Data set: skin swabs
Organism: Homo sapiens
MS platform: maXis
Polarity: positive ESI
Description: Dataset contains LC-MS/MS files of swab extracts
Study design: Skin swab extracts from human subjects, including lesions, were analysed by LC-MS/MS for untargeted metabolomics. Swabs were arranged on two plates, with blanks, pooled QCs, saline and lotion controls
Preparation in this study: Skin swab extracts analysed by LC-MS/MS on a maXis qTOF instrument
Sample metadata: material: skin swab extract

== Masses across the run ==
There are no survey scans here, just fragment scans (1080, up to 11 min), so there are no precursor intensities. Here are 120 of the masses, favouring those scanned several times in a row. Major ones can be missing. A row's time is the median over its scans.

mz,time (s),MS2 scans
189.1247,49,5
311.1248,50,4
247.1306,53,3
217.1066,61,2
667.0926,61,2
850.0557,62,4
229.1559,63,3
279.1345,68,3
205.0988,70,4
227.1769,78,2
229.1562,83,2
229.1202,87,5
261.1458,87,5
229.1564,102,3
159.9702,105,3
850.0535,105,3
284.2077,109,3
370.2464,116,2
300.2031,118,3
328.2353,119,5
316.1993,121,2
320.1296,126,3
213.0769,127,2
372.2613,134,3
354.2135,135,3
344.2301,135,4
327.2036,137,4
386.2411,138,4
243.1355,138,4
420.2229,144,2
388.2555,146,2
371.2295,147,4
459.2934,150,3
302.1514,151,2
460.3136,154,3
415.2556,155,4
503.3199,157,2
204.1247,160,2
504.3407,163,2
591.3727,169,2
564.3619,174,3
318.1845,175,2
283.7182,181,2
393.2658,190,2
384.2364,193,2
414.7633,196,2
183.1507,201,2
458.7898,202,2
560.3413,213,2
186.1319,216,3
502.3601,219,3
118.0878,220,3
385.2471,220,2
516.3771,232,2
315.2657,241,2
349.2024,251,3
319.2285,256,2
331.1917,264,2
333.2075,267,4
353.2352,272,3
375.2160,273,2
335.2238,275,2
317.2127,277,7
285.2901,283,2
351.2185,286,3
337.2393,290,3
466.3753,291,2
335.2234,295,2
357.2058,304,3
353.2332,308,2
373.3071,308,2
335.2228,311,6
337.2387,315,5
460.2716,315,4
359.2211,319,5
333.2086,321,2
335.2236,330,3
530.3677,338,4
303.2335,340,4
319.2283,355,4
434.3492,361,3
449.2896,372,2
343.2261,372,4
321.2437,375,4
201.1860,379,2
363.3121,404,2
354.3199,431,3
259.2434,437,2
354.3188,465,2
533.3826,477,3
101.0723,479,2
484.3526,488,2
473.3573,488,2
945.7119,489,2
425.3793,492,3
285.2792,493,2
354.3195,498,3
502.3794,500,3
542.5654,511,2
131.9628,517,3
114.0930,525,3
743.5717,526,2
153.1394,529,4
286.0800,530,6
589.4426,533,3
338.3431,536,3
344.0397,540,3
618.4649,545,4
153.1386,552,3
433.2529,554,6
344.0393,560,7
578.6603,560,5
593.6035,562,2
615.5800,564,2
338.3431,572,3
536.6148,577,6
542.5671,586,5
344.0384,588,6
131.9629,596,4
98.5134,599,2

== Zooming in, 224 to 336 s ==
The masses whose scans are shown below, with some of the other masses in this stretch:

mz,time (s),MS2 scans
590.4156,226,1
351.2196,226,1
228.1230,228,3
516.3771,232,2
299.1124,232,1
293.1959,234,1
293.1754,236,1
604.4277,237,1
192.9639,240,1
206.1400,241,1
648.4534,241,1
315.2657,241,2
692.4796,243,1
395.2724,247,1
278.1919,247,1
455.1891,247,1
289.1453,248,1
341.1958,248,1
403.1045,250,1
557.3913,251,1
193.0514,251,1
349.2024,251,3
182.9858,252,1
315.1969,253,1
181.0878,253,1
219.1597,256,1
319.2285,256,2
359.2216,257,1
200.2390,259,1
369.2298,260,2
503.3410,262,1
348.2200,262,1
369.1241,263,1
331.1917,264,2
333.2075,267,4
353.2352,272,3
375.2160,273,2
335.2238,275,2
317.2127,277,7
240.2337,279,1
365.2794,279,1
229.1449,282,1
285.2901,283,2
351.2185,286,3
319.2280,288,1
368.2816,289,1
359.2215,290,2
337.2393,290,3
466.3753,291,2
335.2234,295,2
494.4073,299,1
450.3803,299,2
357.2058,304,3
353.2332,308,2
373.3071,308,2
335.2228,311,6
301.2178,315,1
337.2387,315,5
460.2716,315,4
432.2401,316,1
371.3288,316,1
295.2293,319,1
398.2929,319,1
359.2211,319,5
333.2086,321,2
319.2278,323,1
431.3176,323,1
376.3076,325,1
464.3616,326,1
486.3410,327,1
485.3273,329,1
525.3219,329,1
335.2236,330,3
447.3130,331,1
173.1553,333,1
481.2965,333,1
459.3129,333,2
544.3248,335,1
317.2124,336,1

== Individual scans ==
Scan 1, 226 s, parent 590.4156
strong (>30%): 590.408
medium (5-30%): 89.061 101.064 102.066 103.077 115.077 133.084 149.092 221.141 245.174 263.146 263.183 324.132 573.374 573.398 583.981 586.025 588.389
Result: Fragments with one fitting formula: 89.061 C4H9O2+. Often a marker: 89.061 (polyethylene glycol unit); isomers are possible.

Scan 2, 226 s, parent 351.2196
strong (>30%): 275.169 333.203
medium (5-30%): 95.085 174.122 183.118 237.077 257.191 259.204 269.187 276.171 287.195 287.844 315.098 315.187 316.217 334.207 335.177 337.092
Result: Ion formula C20H31O5+; adduct and structure open. A better scan would help confirm this. Some main peaks are unassigned, so the spectrum may be mixed.

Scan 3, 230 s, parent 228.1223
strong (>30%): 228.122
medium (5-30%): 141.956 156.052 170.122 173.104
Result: Ion formula C9H19NNaO4+; adduct and structure open. This ion alone may not settle the call.

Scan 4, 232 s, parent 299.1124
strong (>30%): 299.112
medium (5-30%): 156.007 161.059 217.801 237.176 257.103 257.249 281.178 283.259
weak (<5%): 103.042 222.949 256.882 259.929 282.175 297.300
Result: Tentative composition C12H20NaO7+. This ion alone may not settle the call.

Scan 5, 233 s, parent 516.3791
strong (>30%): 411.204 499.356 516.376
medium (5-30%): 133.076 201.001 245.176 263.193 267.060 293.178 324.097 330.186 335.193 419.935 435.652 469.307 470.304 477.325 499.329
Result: Mass differences fit NH3 to 499.356.

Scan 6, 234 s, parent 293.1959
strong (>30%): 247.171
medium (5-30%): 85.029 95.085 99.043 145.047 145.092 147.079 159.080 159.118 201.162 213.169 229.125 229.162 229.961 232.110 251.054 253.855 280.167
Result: Ion formula C14H29O6+; adduct and structure open. A better scan would help confirm this. Some main peaks are unassigned, so the spectrum may be mixed.

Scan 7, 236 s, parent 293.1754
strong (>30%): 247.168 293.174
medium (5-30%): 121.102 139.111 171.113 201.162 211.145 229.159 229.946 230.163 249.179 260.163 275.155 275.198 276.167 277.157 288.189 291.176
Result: Ion C17H25O4+, likely [M+H]+ of C17H24O4; structure open.
Fragment ions: 121.102 C9H13+; 139.111 C9H15O+; 201.162 C15H21+ loss of C2H4O4; 229.159 C16H21O+ loss of CH2O2 + H2O; 247.168 C16H23O2+ loss of CH2O2; 293.174 precursor

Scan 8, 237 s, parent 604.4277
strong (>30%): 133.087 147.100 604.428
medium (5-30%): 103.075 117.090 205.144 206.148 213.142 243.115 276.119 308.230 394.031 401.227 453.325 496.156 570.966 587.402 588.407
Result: Mass differences fit NH3 to 587.402. Tentative formulas, best first: C34H58N3O6+ 0.15.

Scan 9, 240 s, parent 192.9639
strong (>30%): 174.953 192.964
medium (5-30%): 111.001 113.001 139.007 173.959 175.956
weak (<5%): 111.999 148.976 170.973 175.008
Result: Reads as inorganic or metal-containing ion.

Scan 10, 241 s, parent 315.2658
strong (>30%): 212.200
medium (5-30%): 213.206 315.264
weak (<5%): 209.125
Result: Ion formula C17H35N2O3+; adduct and structure open. A better scan would help confirm this.
Candidates for C17H34N2O3 [M+H]+, with the chance of each: 2-[3-(decanoylamino)propyl-dimethylazaniumyl]acetate, CCCCCCCCCC(=O)NCCC[N+](C)(C)CC(=O)[O-]: 48%; something else: 52%
Fragment ions: 212.200 C13H26NO+; 315.264 precursor

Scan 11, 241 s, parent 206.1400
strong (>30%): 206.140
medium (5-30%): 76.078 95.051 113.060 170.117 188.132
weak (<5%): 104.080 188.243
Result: Ion formula C9H20NO4+; adduct and structure open. A better scan would help confirm this.

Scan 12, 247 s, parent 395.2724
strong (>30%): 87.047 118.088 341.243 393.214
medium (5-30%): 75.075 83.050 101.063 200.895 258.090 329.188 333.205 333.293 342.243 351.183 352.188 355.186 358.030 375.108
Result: Mass differences fit 3 H2O to 341.243. Fragments with one fitting formula: 118.088 C5H12NO2+.

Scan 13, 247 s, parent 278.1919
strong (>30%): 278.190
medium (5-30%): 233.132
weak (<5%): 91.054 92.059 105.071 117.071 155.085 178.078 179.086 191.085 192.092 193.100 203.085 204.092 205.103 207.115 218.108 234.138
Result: Amitriptyline, C20H23N, [M+H]+, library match (level 2). SMILES CN(C)CCC=C1c2ccccc2CCc2ccccc21. Belongs to Benzenoids / Dibenzocycloheptenes.
Fragment ions: 91.054 C7H7+ benzyl/tropylium; 105.071 C8H9+; 117.071 C9H9+; 155.085 C12H11+; 179.086 C14H11+ loss of C6H13N; 191.085 C15H11+ loss of C5H13N; 193.100 C15H13+ loss of C5H11N; 205.103 C16H13+ (*C=C1c2ccccc2CCc2ccccc21); 207.115 C16H15+ (*C=C1c2ccccc2CCc2ccccc21); 233.132 C18H17+ loss of C2H7N; 278.190 precursor

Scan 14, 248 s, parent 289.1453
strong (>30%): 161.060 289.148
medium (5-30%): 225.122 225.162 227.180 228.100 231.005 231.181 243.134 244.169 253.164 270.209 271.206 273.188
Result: Tentative composition C17H21O4+. A better scan would help confirm this.

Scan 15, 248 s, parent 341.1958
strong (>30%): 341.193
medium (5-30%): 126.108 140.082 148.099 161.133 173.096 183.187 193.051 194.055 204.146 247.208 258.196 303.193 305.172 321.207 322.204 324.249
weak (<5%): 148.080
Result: Mass differences fit 2 H2O to 305.172, C6H12O6 to 161.133.

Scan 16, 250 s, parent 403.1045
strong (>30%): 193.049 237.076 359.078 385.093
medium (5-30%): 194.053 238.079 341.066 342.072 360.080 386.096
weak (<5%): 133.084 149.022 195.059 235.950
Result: Tentatively O=C(O)c1ccc(C(=O)OCCOC(=O)c2ccc(C(=O)OCCO)cc2)cc1 (C20H18O9, [M+H]+). Likely class: Benzene and substituted derivatives.
Candidates for C20H18O9 [M+H]+, with the chance of each: O=C(O)c1ccc(C(=O)OCCOC(=O)c2ccc(C(=O)OCCO)cc2)cc1: 57%; O=C(O)c1ccc(C(=O)OCCOCCOC(=O)c2ccc(C(=O)O)cc2)cc1: 3%; something else: 40%
Fragment ions: 149.022 C8H5O3+; 193.049 C10H9O4+; 237.076 C12H13O5+; 341.066 C18H13O7+ loss of C2H6O2; 359.078 C18H15O8+ loss of C2H4O; 385.093 C20H17O8+ loss of H2O

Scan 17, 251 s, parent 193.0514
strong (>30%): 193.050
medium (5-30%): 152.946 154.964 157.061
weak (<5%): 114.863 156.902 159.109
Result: Tentative composition C10H9O4+. A better scan would help confirm this.

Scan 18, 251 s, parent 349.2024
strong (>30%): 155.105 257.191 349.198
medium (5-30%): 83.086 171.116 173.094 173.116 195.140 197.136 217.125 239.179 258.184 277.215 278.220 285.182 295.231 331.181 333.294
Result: Tentative composition C20H29O5+.
Fragment ions: 83.086 C6H11+; 155.105 C9H15O2+; 171.116 C13H15+; 173.116 C9H17O3+; 217.125 C14H17O2+; 239.179 C18H23+; 257.191 C18H25O+ loss of C2H4O4; 277.215 C18H29O2+ loss of C2O3; 285.182 C19H25O2+ loss of CH2O2 + H2O; 349.198 precursor

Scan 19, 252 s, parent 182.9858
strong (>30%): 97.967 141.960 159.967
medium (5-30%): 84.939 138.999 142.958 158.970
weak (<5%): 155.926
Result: Reads as inorganic or metal-containing ion.

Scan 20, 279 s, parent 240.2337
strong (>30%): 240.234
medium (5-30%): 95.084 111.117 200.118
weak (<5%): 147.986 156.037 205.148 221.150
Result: Ion formula C15H30NO+; adduct and structure open. May be an in-source fragment.
Fragment ions: 95.084 C7H11+; 111.117 C8H15+; 240.234 precursor

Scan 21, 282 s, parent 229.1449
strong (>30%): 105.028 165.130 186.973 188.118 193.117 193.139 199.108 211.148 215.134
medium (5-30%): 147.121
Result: Tentative composition C12H21O4+. A better scan would help confirm this.

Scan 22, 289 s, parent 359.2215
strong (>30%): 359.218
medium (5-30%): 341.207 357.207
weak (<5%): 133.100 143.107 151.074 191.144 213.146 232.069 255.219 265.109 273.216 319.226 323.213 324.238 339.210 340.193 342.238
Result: Ion C20H32NaO4+, likely [M+Na]+ of C20H32O4; structure open. This ion alone may not settle the call.
Fragment ions: 143.107 C8H15O2+; 191.144 C13H19O+; 273.216 C17H30NaO+ loss of C3H2O3; 341.207 C20H30NaO3+ loss of H2O; 359.218 precursor

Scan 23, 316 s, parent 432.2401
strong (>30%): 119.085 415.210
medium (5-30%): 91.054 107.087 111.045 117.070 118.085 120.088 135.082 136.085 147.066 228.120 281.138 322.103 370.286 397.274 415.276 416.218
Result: Tentative composition C24H34NO6+.
Fragment ions: 91.054 C7H7+; 107.087 C8H11+; 111.045 C6H7O2+; 117.070 C9H9+; 118.085 C5H12NO2+; 119.085 C9H11+; 135.082 C9H11O+; 147.066 C6H11O4+; 228.120 C11H18NO4+; 281.138 C15H21O5+; 415.210 C24H31O6+ loss of NH3

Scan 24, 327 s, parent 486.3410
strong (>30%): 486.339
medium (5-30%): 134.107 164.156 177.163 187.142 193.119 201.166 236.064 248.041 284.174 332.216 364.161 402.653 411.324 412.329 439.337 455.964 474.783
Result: Tentative composition C24H49NNaO7+. This ion alone may not settle the call.

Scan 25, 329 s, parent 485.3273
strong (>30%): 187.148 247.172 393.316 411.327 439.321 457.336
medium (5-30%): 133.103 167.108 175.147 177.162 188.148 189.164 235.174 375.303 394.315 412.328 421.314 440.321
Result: Tentative composition C30H45O5+. A better scan would help confirm this.
Fragment ions: 167.108 C10H15O2+; 175.147 C13H19+; 177.162 C13H21+; 187.148 C14H19+; 189.164 C14H21+; 247.172 C16H23O2+; 375.303 C28H39+; 393.316 C28H41O+ loss of C2H4O4; 411.327 C28H43O2+ loss of C2H2O3; 421.314 C29H41O2+ loss of CH2O2 + H2O; 439.321 C29H43O3+ loss of CH2O2

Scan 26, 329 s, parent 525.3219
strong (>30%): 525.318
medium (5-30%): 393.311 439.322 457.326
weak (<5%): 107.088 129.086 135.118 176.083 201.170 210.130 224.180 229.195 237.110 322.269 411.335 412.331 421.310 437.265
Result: Mass differences fit C3H2O3 to 439.322. Fragments with one fitting formula: 135.118 C10H15+.

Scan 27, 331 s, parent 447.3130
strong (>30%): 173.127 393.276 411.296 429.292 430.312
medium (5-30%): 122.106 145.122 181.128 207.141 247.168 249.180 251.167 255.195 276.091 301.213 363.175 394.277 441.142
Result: Tentative composition C27H43O5+. A better scan would help confirm this. Some main peaks are unassigned, so the spectrum may be mixed.

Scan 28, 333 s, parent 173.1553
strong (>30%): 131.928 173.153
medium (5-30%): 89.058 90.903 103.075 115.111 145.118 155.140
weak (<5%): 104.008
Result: Tentative composition C10H21O2+. A better scan would help confirm this.

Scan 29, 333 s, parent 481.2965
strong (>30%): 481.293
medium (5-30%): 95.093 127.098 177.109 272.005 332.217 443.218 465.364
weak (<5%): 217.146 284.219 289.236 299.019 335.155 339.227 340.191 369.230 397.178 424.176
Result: Ion formula C28H42NaO5+; adduct and structure open. This ion alone may not settle the call.

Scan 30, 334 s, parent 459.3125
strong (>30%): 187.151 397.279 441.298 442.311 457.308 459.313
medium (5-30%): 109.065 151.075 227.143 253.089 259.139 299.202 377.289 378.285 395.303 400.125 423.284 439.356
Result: Tentative composition C28H43O5+. Some main peaks are unassigned, so the spectrum may be mixed.

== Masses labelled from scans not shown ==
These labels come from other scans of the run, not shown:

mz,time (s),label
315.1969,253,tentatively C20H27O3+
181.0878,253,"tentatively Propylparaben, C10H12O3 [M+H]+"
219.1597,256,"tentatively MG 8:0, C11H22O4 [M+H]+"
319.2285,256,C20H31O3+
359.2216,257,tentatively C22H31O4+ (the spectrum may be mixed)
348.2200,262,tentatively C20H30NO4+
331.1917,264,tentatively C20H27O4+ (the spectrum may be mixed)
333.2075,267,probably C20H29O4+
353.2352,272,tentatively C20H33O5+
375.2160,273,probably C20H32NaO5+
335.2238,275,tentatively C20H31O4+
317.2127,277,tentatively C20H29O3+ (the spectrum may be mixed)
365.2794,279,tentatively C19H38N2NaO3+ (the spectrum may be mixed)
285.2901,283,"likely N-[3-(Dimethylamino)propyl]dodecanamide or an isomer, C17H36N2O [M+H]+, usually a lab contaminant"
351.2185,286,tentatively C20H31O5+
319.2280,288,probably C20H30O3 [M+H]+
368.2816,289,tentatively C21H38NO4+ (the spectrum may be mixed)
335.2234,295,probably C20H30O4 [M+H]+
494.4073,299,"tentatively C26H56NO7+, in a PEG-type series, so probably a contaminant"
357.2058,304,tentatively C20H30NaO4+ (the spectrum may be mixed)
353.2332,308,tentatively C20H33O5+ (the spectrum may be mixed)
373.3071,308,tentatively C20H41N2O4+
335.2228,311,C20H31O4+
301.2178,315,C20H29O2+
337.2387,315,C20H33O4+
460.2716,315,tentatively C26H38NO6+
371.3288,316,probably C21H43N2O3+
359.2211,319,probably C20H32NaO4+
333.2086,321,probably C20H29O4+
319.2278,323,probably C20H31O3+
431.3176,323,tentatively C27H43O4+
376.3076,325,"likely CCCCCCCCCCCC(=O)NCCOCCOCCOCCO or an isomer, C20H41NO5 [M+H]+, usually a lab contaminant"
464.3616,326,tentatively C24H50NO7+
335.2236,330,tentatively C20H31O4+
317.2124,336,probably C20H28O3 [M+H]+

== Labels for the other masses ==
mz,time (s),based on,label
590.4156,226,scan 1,unknown
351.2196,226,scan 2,probably C20H31O5+ (the spectrum may be mixed)
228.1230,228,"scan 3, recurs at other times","probably C9H19NNaO4+ (perhaps background, or a peak's tail)"
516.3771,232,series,"probably a PEG-type polymer or detergent, in a series with steps of C2H4O"
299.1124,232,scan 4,tentatively C12H20NaO7+
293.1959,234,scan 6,probably C14H29O6+ (the spectrum may be mixed)
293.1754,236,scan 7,probably C17H24O4 [M+H]+
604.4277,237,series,"probably a PEG-type polymer or detergent, in a series with steps of C2H4O"
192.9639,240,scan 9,probably an inorganic or metal-containing ion
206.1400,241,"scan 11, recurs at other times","probably C9H20NO4+ (perhaps background, or a peak's tail)"
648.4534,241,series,"probably a PEG-type polymer or detergent, in a series with steps of C2H4O"
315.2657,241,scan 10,probably C17H35N2O3+
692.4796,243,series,"probably a PEG-type polymer or detergent, in a series with steps of C2H4O"
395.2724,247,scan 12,unknown
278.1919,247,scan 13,"putatively Amitriptyline, C20H23N [M+H]+"
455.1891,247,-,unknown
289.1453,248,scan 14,tentatively C17H21O4+
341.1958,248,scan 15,unknown
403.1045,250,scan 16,"tentatively O=C(O)c1ccc(C(=O)OCCOC(=O)c2ccc(C(=O)OCCO)cc2)cc1, C20H18O9 [M+H]+, usually a lab contaminant"
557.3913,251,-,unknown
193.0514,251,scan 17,tentatively C10H9O4+
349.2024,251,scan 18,tentatively C20H29O5+
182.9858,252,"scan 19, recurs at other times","probably an inorganic or metal-containing ion (perhaps background, or a peak's tail)"
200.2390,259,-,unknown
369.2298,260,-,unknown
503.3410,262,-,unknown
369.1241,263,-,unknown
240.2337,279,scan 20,probably C15H30NO+
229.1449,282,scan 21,tentatively C12H21O4+
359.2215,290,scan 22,probably C20H32O4 [M+Na]+
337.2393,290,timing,probably [M+H]+ of the molecule that gives 359.2215 (C20H32O4)
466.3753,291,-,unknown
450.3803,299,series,"probably a PEG-type polymer or detergent, in a series with steps of C2H4O"
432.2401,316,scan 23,tentatively C24H34NO6+
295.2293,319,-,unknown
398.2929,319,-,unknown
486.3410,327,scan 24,tentatively C24H49NNaO7+
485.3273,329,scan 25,tentatively C30H45O5+
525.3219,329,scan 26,unknown
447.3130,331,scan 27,tentatively C27H43O5+ (the spectrum may be mixed)
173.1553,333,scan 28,tentatively C10H21O2+
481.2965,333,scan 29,probably C28H42NaO5+
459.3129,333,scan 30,tentatively C28H43O5+ (the spectrum may be mixed)
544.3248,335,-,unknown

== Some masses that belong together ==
- At 290 s, 2 masses probably come from one molecule, C20H32O4: 359.2215 [M+Na]+ and 337.2393 [M+H]+.